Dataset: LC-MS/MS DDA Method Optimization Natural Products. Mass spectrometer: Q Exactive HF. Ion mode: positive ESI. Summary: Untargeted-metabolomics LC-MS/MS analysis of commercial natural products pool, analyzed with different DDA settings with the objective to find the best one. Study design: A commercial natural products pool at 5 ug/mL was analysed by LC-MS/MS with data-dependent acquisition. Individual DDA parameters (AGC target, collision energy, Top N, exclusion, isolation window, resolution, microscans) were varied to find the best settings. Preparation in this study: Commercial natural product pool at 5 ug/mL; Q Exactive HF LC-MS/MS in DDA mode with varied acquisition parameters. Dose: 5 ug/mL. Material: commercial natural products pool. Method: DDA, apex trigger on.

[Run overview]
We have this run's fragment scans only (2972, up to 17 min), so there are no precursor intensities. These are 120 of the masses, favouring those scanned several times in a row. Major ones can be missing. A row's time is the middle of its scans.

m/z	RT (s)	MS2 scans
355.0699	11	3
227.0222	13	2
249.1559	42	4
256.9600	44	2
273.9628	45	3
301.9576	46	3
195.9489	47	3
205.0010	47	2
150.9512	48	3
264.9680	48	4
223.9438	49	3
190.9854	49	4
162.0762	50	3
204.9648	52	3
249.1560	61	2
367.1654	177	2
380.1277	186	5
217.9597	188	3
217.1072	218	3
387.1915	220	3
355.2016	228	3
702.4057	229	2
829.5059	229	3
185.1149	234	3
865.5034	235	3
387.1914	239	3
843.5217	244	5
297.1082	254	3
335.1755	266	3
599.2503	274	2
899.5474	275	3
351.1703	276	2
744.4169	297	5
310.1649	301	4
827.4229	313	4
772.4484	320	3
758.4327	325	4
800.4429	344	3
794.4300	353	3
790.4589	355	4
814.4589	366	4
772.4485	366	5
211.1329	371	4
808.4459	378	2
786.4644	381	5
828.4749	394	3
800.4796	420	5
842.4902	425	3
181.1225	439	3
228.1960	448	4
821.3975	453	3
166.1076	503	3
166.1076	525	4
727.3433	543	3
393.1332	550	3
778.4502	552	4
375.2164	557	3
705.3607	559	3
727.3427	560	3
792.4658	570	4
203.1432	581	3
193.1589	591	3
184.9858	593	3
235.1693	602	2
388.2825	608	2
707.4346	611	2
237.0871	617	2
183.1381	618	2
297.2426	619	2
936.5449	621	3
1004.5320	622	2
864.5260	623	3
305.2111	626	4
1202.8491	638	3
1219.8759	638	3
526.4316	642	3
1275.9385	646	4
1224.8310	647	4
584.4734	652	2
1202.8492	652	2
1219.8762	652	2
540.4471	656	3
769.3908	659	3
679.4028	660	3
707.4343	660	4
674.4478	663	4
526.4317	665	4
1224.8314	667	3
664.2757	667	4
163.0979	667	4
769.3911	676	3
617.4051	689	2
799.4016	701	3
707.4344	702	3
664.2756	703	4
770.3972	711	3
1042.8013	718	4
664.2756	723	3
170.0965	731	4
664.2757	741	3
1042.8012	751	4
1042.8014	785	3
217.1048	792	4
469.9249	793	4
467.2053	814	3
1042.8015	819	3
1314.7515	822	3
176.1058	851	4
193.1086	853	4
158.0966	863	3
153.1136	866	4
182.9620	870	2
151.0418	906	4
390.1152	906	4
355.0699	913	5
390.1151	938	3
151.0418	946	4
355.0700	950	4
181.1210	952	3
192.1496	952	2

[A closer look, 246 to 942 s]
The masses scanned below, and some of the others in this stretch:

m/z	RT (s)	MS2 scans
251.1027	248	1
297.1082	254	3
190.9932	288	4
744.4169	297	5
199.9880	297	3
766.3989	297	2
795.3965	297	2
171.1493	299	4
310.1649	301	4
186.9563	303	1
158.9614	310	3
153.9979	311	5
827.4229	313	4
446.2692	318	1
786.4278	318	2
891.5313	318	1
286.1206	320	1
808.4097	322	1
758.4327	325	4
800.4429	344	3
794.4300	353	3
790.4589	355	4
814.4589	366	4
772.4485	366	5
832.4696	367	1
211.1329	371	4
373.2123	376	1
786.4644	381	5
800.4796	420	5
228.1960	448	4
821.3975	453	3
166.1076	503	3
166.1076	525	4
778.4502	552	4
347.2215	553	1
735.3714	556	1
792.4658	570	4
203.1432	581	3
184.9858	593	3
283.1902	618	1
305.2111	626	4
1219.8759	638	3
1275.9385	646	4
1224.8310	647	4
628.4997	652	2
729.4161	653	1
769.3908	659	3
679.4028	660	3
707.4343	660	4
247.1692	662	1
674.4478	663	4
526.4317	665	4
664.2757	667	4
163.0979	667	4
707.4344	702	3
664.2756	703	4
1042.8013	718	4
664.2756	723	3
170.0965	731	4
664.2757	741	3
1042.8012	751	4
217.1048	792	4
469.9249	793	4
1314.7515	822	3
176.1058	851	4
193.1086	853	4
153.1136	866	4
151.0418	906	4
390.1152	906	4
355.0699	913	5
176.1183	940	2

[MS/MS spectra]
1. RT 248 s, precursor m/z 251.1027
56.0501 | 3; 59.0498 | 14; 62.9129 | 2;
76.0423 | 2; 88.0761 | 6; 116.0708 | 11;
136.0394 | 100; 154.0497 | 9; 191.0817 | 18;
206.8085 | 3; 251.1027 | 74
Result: Ion formula C12H15N2O4+; adduct and structure open.
Fragment ions:
  251.1027 = precursor
  191.0817 = C10H11N2O2+ loss of C2H4O2
  154.0497 = C7H8NO3+ loss of C5H7NO
  136.0394 = C7H6NO2+
  116.0708 = C5H10NO2+
  88.0761 = C4H10NO+
  59.0498 = C3H7O+

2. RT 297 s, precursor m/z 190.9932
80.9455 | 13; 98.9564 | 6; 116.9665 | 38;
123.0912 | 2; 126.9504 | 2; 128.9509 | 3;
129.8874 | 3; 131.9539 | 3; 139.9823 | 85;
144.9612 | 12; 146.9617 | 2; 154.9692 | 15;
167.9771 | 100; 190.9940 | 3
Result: Reads as inorganic or metal-containing ion.

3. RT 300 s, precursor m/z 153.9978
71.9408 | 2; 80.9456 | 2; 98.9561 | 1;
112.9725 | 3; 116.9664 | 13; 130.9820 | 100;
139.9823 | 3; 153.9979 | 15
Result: Reads as inorganic or metal-containing ion.

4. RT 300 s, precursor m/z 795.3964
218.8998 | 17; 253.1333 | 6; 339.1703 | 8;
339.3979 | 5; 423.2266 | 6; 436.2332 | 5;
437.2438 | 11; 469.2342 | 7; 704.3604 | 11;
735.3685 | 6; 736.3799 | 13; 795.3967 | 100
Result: Best ion formula, uncertain: C45H55N4O9+.
Fragment ions:
  795.3967 = precursor
  704.3604 = C44H50NO7+ loss of CH5N3O2
  469.2342 = C26H33N2O6+
  437.2438 = C26H33N2O4+
  436.2332 = C23H34NO7+
  423.2266 = C22H33NO7+•
  339.1703 = C20H23N2O3+
  253.1333 = C16H17N2O+
Chance of each structure for C45H54N4O9 [M+H]+:
  CCC12C=CCN3CCC4(c5cc(C6(C(=O)OC)CC7CC(C)CN(CCc8c6[nH]c6ccccc86)C7)c(OC)cc5N(C=O)C4C(O)(C(=O)OC)C1OC(C)=O)C32 (17%)
  CCC1=CC2CC(C(=O)OC)(c3cc4c(cc3OC)N(C)C3C(O)(C(=O)OC)C(OC(C)=O)C5(CC)C=CCN6CCC43C65)c3[nH]c4ccccc4c3C[N+]([O-])(C1)C2 (7%)
  CCC1=CCN2CCC34c5cc(C6(C(=O)OC)CC7CC(C(C)=O)CN(Cc8c6[nH]c6ccccc86)C7)c(OC)cc5N(C)C3C(O)(C(=O)OC)C(OC(C)=O)C1C24 (4%)
  CCC1(O)CC2CC(C(=O)OC)(c3cc4c(cc3OC)NC3C(O)(C(=O)OC)C(OC(C)=O)C5(CC)C=CCN6CCC43C65)n3c4c(c5ccccc53)CCN(C1)C42 (3%)
  none of these (69%)

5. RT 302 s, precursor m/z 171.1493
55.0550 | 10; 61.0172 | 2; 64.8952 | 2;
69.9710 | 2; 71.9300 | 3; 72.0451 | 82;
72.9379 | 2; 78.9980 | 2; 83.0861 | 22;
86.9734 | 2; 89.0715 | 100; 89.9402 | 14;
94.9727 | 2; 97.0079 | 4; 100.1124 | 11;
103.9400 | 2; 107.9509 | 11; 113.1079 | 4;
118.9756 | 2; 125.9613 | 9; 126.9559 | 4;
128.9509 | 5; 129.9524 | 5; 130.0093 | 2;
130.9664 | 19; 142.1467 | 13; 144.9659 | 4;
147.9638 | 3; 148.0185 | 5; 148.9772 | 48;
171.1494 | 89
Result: Ion C9H19N2O+, likely [M+H]+ of C9H18N2O; structure open.
Fragment ions:
  171.1494 = precursor
  100.1124 = C6H14N+ loss of C3H5NO
  89.0715 = C3H9N2O+ loss of C6H10
  83.0861 = C6H11+ loss of C3H8N2O
  72.0451 = C3H6NO+ loss of C6H13N
  55.0550 = C4H7+
Chance of each structure for C9H18N2O [M+H]+:
  3-Cyclohexyl-1,1-dimethylurea, CN(C)C(=O)NC1CCCCC1 (49%)
  none of these (51%)

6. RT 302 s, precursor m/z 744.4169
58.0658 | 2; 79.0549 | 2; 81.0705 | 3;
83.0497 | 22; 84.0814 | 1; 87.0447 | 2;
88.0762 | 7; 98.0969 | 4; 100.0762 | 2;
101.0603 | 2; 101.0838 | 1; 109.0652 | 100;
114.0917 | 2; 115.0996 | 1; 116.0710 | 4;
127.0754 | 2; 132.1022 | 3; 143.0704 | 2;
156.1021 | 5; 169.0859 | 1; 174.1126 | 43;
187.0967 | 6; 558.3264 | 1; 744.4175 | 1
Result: Tentatively Leucomycin A9, COC1C(O)CC(=O)OC(C)CC=CC=CC(O)C(C)CC(CC=O)C1OC1OC(C)C(OC2CC(C)(O)C(OC(C)=O)C(C)O2)C(N(C)C)C1O (C37H61NO14, [M+H]+). Likely class: Organooxygen compounds.
Fragment ions:
  744.4175 = precursor
  187.0967 = C9H15O4+
  174.1126 = C8H16NO3+
  156.1021 = C8H14NO2+
  116.0710 = C5H10NO2+
  109.0652 = C7H9O+
  88.0762 = C4H10NO+
  83.0497 = C5H7O+
Chance of each structure for C37H61NO14 [M+H]+:
  Leucomycin A9, COC1C(O)CC(=O)OC(C)CC=CC=CC(O)C(C)CC(CC=O)C1OC1OC(C)C(OC2CC(C)(O)C(OC(C)=O)C(C)O2)C(N(C)C)C1O (69%)
  COC1C(OC(C)=O)CC(=O)OC(C)CC=CC=CC(O)C(C)CC(CC=O)C1OC1OC(C)C(OC2CC(C)(O)C(O)C(C)O2)C(N(C)C)C1O (4%)
  none of these (27%)

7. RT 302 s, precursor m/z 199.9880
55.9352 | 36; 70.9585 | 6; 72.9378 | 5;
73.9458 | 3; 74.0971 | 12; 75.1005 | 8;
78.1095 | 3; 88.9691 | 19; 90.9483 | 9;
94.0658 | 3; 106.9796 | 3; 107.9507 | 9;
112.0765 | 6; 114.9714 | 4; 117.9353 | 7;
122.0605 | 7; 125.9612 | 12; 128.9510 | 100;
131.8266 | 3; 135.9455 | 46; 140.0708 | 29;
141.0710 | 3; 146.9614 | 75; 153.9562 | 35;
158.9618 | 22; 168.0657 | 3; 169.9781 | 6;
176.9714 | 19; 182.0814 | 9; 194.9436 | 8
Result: Reads as inorganic or metal-containing ion.

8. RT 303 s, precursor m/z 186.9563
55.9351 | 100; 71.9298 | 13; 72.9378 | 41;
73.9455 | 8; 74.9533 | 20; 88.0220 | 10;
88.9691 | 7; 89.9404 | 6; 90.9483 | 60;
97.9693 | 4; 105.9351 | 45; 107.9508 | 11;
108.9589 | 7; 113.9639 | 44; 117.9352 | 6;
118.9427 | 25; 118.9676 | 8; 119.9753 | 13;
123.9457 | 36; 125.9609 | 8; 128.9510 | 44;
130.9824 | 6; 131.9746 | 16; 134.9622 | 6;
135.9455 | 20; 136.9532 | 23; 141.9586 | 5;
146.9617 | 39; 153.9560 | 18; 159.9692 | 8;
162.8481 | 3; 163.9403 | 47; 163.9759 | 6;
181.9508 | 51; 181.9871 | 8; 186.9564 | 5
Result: Reads as inorganic or metal-containing ion.

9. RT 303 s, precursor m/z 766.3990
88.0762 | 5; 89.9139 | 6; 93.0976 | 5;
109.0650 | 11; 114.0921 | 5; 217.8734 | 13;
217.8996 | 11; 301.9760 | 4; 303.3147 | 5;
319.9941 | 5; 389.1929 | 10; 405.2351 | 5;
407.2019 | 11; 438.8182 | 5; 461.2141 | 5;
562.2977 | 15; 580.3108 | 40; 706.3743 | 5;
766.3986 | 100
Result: Comes out with scan 6, and the two masses fit one molecule, C37H61NO14, as [M+H]+ there and [M+Na]+ here. That would make the ion C37H61NNaO14+.
Fragment ions:
  766.3986 = precursor
  461.2141 = C23H34NaO8+
  407.2019 = C29H27O2+
  389.1929 = C20H30NaO6+
  301.9760 = C7H5NNaO11+
  114.0921 = C6H12NO+
  109.0650 = C7H9O+
  88.0762 = C4H10NO+
Chance of each structure for C37H61NO14 [M+Na]+:
  Leucomycin A9, COC1C(O)CC(=O)OC(C)CC=CC=CC(O)C(C)CC(CC=O)C1OC1OC(C)C(OC2CC(C)(O)C(OC(C)=O)C(C)O2)C(N(C)C)C1O (39%)
  none of these (61%)

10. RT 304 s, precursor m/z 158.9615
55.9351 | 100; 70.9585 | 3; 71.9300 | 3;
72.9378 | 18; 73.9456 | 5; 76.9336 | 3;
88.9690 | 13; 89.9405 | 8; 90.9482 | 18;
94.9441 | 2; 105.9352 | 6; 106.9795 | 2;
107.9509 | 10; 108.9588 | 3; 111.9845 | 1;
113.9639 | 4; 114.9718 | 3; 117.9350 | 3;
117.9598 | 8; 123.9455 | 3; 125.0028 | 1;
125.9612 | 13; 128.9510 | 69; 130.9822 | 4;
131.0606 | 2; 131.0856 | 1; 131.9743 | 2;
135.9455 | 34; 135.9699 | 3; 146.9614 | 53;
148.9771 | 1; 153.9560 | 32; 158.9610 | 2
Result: Reads as salt cluster ion.

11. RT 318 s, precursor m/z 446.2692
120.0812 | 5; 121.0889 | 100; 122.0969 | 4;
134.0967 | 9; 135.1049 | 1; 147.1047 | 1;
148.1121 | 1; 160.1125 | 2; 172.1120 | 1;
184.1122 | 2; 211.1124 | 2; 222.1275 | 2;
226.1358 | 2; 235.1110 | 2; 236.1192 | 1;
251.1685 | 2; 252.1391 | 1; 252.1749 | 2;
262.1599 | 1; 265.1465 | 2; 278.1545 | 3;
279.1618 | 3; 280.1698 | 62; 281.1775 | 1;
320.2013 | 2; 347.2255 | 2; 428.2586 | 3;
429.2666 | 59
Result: Tentatively CN(C)c1ccc(C2CC3(C)C(CCC3(O)C#CCO)C3CCC4=CC(=O)CCC4=C23)cc1 or a related isomer (C29H35NO3, [M+H]+).
Fragment ions:
  429.2666 = C29H35NO2+•
  280.1698 = C19H22NO+
  134.0967 = C9H12N+
  121.0889 = C8H11N+•
  120.0812 = C8H10N+
Chance of each structure for C29H35NO3 [M+H]+:
  CN(C)c1ccc(C2CC3(C)C(CCC3(O)C#CCO)C3CCC4=CC(=O)CCC4=C23)cc1 (16%)
  CC#CC1(O)CCC2C3CCC4=CC(=O)CCC4=C3C(c3ccc([N+](C)(C)[O-])cc3)CC21C (13%)
  CC#CC1(O)CCC2C3CCC4=CC(=O)CCC4=C3C(c3ccc(N(C)C)cc3)OCC21C (5%)
  CC#CC1(O)OCCC2C3CCC4=CC(=O)CCC4=C3C(c3ccc(N(C)C)cc3)CC21C (3%)
  CN(C)c1ccc(C2CC3(C)C(CCC34CCC(=O)O4)C3CCC4=CC(=O)CCC4=C23)cc1 (3%)
  none of these (60%)

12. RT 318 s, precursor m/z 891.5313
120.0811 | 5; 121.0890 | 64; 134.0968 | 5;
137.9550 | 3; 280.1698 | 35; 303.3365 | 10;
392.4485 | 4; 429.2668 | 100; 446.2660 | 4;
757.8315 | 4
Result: Elutes with scan 11, and the two masses fit one molecule, C29H35NO3, as [M+H]+ there and [2M+H]+ here. So this ion is probably C58H71N2O6+.
Fragment ions:
  429.2668 = C29H35NO2+•
  280.1698 = C19H22NO+
  134.0968 = C9H12N+
  121.0890 = C8H11N+•
  120.0811 = C8H10N+

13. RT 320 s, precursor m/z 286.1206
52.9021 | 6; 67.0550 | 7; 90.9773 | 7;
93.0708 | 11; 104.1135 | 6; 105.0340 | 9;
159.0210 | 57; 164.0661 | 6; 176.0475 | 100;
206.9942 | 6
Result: Ranked ion formulas (unconfirmed): C13H21NO4P+, score 0.30.

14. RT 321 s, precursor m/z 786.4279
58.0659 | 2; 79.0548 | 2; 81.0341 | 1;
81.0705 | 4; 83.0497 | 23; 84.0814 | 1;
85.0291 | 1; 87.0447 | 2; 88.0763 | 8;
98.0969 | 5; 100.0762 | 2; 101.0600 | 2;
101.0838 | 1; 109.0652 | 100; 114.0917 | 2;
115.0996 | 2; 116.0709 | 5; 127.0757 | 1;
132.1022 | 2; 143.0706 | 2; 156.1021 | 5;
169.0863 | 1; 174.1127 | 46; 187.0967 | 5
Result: Ion C39H64NO15+, likely [M+H]+ of C39H63NO15; structure open. Likely class: Carboxylic acids and derivatives.
Fragment ions:
  187.0967 = C9H15O4+
  174.1127 = C8H16NO3+
  156.1021 = C8H14NO2+
  116.0709 = C5H10NO2+
  109.0652 = C7H9O+
  98.0969 = C6H12N+
  88.0763 = C4H10NO+
  83.0497 = C5H7O+

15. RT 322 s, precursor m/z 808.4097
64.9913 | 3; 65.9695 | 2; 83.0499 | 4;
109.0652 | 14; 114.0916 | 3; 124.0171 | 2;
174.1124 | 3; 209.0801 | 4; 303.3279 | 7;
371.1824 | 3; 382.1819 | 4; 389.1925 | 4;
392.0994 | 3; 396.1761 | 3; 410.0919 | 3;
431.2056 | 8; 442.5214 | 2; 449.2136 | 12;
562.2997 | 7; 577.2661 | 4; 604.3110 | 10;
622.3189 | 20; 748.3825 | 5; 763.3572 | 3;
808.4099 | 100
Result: Appears at about the same time as scan 14, and the two masses fit one molecule, C39H63NO15, as [M+H]+ there and [M+Na]+ here. Tentatively Leucomycin A8, COC1C(OC(C)=O)CC(=O)OC(C)CC=CC=CC(O)C(C)CC(CC=O)C1OC1OC(C)C(OC2CC(C)(O)C(OC(C)=O)C(C)O2)C(N(C)C)C1O or a related isomer (C39H63NO15, [M+Na]+). Likely class: Carboxylic acids and derivatives.
Fragment ions:
  808.4099 = precursor
  577.2661 = C30H41O11+
  562.2997 = C28H45NNaO9+
  431.2056 = C22H32NaO7+
  410.0919 = C12H21NNaO13+
  392.0994 = C18H18NO9+
  382.1819 = C26H24NO2+
  371.1824 = C20H28NaO5+
  174.1124 = C8H16NO3+
  114.0916 = C6H12NO+
  109.0652 = C7H9O+
  83.0499 = C5H7O+
Chance of each structure for C39H63NO15 [M+Na]+:
  Leucomycin A8, COC1C(OC(C)=O)CC(=O)OC(C)CC=CC=CC(O)C(C)CC(CC=O)C1OC1OC(C)C(OC2CC(C)(O)C(OC(C)=O)C(C)O2)C(N(C)C)C1O (25%)
  COC1C(O)CC(=O)OC(C)CC=CC=CC(OC(C)=O)C(C)CC(CC=O)C1OC1OC(C)C(OC2CC(C)(O)C(OC(C)=O)C(C)O2)C(N(C)C)C1O (15%)
  COC1C(OC(C)=O)CC(=O)OC(C)CC=CC=CC(O)C(C)CC(CC=O)C1OC1OC(C)C(OC2CC(C)(OC(C)=O)C(O)C(C)O2)C(N(C)C)C1O (12%)
  none of these (48%)

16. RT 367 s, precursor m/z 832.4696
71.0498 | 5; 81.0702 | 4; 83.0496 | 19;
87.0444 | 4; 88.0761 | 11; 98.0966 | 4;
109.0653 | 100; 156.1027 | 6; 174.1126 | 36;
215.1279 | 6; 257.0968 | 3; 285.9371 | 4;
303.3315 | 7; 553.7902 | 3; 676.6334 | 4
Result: Ion C41H70NO16+, likely [M+H]+ of C41H69NO16; structure open. Likely class: Carboxylic acids and derivatives.
Fragment ions:
  215.1279 = C11H19O4+
  174.1126 = C8H16NO3+
  156.1027 = C8H14NO2+
  109.0653 = C7H9O+
  88.0761 = C4H10NO+
  83.0496 = C5H7O+
  71.0498 = C4H7O+

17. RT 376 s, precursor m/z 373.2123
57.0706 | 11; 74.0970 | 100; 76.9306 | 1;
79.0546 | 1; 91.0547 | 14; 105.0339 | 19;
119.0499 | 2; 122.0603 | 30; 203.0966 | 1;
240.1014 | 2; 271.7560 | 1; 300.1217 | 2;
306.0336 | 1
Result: Best ion formula, uncertain: C21H29N2O4+.
Fragment ions:
  122.0603 = C7H8NO+
  105.0339 = C7H5O+
  91.0547 = C7H7+
  74.0970 = C4H12N+
  57.0706 = C4H9+

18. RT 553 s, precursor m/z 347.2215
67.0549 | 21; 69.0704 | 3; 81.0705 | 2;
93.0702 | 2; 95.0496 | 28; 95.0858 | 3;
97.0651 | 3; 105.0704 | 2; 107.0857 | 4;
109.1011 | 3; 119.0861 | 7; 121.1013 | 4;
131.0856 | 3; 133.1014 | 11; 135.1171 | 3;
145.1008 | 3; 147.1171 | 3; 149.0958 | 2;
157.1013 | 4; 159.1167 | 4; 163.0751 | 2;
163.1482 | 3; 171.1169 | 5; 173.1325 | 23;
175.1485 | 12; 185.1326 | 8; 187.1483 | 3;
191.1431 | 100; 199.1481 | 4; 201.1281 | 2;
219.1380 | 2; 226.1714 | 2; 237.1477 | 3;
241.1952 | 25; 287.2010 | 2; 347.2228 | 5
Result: Ion formula C21H31O4+; adduct and structure open.
Fragment ions:
  347.2228 = precursor
  241.1952 = C18H25+
  191.1431 = C13H19O+
  185.1326 = C14H17+
  175.1485 = C13H19+
  173.1325 = C13H17+
  171.1169 = C13H15+
  133.1014 = C10H13+
  121.1013 = C9H13+
  119.0861 = C9H11+
  107.0857 = C8H11+
  95.0496 = C6H7O+
  67.0549 = C5H7+

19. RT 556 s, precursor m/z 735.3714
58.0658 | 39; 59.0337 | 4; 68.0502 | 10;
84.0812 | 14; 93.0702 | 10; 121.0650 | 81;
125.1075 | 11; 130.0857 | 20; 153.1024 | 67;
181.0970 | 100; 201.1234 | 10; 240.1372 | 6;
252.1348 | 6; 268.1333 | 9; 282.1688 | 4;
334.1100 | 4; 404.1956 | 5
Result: Ion C38H51N6O9+, likely [M+H]+ of C38H50N6O9; structure open.
Fragment ions:
  334.1100 = C21H12N5+
  268.1333 = C17H18NO2+
  252.1348 = C12H18N3O3+
  201.1234 = C9H17N2O3+
  181.0970 = C9H13N2O2+
  153.1024 = C8H13N2O+
  130.0857 = C6H12NO2+
  125.1075 = C7H13N2+
  121.0650 = C8H9O+
  93.0702 = C7H9+
  84.0812 = C5H10N+
  68.0502 = C4H6N+
  58.0658 = C3H8N+

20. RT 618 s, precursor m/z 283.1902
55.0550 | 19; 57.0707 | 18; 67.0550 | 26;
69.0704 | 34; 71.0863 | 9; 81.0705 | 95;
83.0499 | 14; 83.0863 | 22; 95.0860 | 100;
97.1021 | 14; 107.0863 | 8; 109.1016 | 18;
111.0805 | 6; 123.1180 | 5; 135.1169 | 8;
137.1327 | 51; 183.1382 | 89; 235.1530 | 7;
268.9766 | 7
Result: Ion C16H27O4+, likely [M+H]+ of C16H26O4; structure open.
Fragment ions:
  183.1382 = C11H19O2+
  137.1327 = C10H17+
  135.1169 = C10H15+
  111.0805 = C7H11O+
  109.1016 = C8H13+
  107.0863 = C8H11+
  97.1021 = C7H13+
  95.0860 = C7H11+
  83.0863 = C6H11+
  83.0499 = C5H7O+
  81.0705 = C6H9+
  71.0863 = C5H11+
  69.0704 = C5H9+
  67.0550 = C5H7+
  57.0707 = C4H9+
  55.0550 = C4H7+

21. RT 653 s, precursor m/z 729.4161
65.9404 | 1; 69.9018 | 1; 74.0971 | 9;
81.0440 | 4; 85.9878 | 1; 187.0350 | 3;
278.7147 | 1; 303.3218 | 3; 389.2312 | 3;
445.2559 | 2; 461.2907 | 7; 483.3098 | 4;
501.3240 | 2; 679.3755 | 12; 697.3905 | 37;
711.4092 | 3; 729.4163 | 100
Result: Ion C36H52F3N10O3+; neutral C36H51F3N10O3, RDBE 15; structure open.
Fragment ions:
  729.4163 = precursor
  711.4092 = C36H50F3N10O2+ loss of H2O
  697.3905 = C35H48F3N10O2+ loss of CH4O
  679.3755 = C35H47F2N9O3+•
  445.2559 = C27H35F2O3+
  187.0350 = C12H5F2+
  81.0440 = C4H5N2+
  74.0971 = C4H12N+

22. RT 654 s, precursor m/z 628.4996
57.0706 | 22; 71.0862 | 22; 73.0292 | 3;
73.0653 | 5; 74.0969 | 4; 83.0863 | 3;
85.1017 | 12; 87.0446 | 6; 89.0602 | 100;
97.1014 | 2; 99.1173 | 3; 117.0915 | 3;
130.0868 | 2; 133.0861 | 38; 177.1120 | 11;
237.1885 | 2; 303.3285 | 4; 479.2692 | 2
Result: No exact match. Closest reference: Polidocanol, CCCCCCCCCCCCOCCOCCOCCOCCOCCOCCOCCOCCOCCO ([M+NH4]+ 600.4681), shifted by +28.0313 (+C2H4). Ion C32H70NO10+, neutral C32H66O10. Likely change: C2H4 more (chain two carbons longer, or two methyls). The link is tentative.
Fragment ions:
  177.1120 = C8H17O4+
  133.0861 = C6H13O3+
  117.0915 = C6H13O2+
  99.1173 = C7H15+
  97.1014 = C7H13+
  89.0602 = C4H9O2+
  87.0446 = C4H7O2+
  85.1017 = C6H13+
  83.0863 = C6H11+
  73.0653 = C4H9O+
  71.0862 = C5H11+
  57.0706 = C4H9+

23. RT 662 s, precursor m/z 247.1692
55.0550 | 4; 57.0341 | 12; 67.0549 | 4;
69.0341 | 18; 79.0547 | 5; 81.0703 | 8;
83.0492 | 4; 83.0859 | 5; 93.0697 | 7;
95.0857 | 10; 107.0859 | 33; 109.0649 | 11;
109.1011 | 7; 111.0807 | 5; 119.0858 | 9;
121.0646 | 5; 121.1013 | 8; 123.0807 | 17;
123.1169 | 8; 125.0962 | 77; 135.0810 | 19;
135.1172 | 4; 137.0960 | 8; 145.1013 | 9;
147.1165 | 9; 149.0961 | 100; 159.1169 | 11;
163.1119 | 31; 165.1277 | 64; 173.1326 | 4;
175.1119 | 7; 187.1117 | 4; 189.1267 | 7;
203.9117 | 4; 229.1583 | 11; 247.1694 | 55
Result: Ion formula C16H23O2+; adduct and structure open. Possibly formed in the source.
Fragment ions:
  247.1694 = precursor
  229.1583 = C16H21O+ loss of H2O
  189.1267 = C13H17O+ loss of C3H6O
  187.1117 = C13H15O+ loss of C3H8O
  175.1119 = C12H15O+ loss of C4H8O
  165.1277 = C11H17O+ loss of C5H6O
  163.1119 = C11H15O+ loss of C5H8O
  159.1169 = C12H15+ loss of C4H8O2
  149.0961 = C10H13O+ loss of C6H10O
  147.1165 = C11H15+
  145.1013 = C11H13+
  137.0960 = C9H13O+
  135.0810 = C9H11O+
  125.0962 = C8H13O+
  123.1169 = C9H15+
  123.0807 = C8H11O+
  121.1013 = C9H13+
  121.0646 = C8H9O+
  119.0858 = C9H11+
  111.0807 = C7H11O+
  109.1011 = C8H13+
  109.0649 = C7H9O+
  107.0859 = C8H11+
  95.0857 = C7H11+
  93.0697 = C7H9+
  83.0859 = C6H11+
  83.0492 = C5H7O+
  81.0703 = C6H9+
  79.0547 = C6H7+
  69.0341 = C4H5O+
  57.0341 = C3H5O+
  55.0550 = C4H7+

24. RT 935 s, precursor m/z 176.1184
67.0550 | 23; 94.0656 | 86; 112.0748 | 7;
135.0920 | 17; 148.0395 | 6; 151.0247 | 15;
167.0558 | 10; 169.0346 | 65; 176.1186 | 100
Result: Ion formula C10H14N3+; adduct and structure open.
Fragment ions:
  176.1186 = precursor
  135.0920 = C8H11N2+ loss of C2H3N
  94.0656 = C6H8N+ loss of C4H6N2
  67.0550 = C5H7+

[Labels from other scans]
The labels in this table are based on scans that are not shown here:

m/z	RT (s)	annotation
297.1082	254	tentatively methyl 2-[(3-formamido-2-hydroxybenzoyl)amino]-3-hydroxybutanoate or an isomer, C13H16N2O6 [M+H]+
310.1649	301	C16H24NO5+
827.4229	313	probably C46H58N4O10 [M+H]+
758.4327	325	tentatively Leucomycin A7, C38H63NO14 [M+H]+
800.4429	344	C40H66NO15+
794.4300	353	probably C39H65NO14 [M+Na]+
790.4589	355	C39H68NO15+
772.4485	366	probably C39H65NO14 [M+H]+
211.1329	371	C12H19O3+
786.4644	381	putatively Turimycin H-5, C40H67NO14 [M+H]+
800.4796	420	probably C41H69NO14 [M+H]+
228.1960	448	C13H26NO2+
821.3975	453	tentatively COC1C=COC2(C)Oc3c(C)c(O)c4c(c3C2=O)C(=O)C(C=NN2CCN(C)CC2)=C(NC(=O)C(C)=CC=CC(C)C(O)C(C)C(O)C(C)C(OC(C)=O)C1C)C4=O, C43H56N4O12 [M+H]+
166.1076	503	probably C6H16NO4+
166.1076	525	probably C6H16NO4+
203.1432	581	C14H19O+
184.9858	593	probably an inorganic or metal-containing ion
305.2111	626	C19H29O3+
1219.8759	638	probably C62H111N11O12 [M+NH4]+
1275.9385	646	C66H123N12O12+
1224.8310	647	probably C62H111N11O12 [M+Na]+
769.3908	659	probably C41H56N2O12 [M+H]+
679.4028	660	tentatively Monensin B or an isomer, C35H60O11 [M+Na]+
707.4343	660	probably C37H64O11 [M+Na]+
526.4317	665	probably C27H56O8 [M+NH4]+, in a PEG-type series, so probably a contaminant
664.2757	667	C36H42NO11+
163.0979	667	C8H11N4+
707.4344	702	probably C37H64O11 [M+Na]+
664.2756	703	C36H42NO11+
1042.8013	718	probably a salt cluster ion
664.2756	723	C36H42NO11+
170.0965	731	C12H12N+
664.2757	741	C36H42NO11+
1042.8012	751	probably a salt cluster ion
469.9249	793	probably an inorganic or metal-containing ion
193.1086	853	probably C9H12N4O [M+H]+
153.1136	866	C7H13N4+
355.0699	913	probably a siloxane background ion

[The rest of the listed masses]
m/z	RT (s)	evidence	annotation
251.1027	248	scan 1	C12H15N2O4+
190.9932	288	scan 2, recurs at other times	probably an inorganic or metal-containing ion (perhaps background, or a peak's tail)
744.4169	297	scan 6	tentatively Leucomycin A9, C37H61NO14 [M+H]+
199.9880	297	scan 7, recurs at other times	probably an inorganic or metal-containing ion (perhaps background, or a peak's tail)
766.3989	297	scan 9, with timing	probably [M+Na]+ of the molecule that gives 744.4169 (tentatively Leucomycin A9)
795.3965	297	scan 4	tentatively C45H55N4O9+
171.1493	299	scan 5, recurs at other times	probably C9H18N2O [M+H]+ (perhaps background, or a peak's tail)
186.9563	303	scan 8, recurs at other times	probably an inorganic or metal-containing ion (perhaps background, or a peak's tail)
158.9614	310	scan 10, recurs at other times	probably a salt cluster ion (perhaps background, or a peak's tail)
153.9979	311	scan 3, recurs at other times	probably an inorganic or metal-containing ion (perhaps background, or a peak's tail)
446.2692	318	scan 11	tentatively CN(C)c1ccc(C2CC3(C)C(CCC3(O)C#CCO)C3CCC4=CC(=O)CCC4=C23)cc1 or an isomer, C29H35NO3 [M+H]+
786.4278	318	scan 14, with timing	probably [M+H]+ of the molecule that gives 808.4097 (tentatively Leucomycin A8 or an isomer)
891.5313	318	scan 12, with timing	probably [2M+H]+ of the molecule that gives 446.2692 (C29H35NO3)
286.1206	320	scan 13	no label
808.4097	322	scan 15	tentatively Leucomycin A8 or an isomer, C39H63NO15 [M+Na]+
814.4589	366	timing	probably [M+H-H2O]+ of the molecule that gives 832.4696 (C41H69NO16)
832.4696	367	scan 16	probably C41H69NO16 [M+H]+
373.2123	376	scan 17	tentatively C21H29N2O4+
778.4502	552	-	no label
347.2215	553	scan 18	C21H31O4+
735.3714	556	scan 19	probably C38H50N6O9 [M+H]+
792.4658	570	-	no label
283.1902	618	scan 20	probably C16H26O4 [M+H]+
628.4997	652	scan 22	probably C32H66O10 [M+NH4]+, in a PEG-type series, so probably a contaminant
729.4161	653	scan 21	C36H52F3N10O3+
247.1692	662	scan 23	C16H23O2+
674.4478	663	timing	probably [M+NH4]+ of the molecule that gives 679.4028 (tentatively Monensin B or an isomer)
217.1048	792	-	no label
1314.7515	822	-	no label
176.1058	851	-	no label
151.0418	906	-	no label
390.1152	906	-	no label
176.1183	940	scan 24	C10H14N3+

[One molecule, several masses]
- At 297 s, 2 masses probably come from one molecule, tentatively Leucomycin A9 (C37H61NO14): 744.4169 [M+H]+ and 766.3989 [M+Na]+.
- At 318 s, 2 masses probably come from one molecule, tentatively CN(C)c1ccc(C2CC3(C)C(CCC3(O)C#CCO)C3CCC4=CC(=O)CCC4=C23)cc1 or an isomer (C29H35NO3): 446.2692 [M+H]+ and 891.5313 [2M+H]+.
- At 322 s, 2 masses probably come from one molecule, tentatively Leucomycin A8 or an isomer (C39H63NO15): 808.4097 [M+Na]+ and 786.4278 [M+H]+.
- At 367 s, 2 masses probably come from one molecule, C41H69NO16: 832.4696 [M+H]+ and 814.4589 [M+H-H2O]+.
- At 660 s, 2 masses probably come from one molecule, tentatively Monensin B or an isomer (C35H60O11): 679.4028 [M+Na]+ and 674.4478 [M+NH4]+.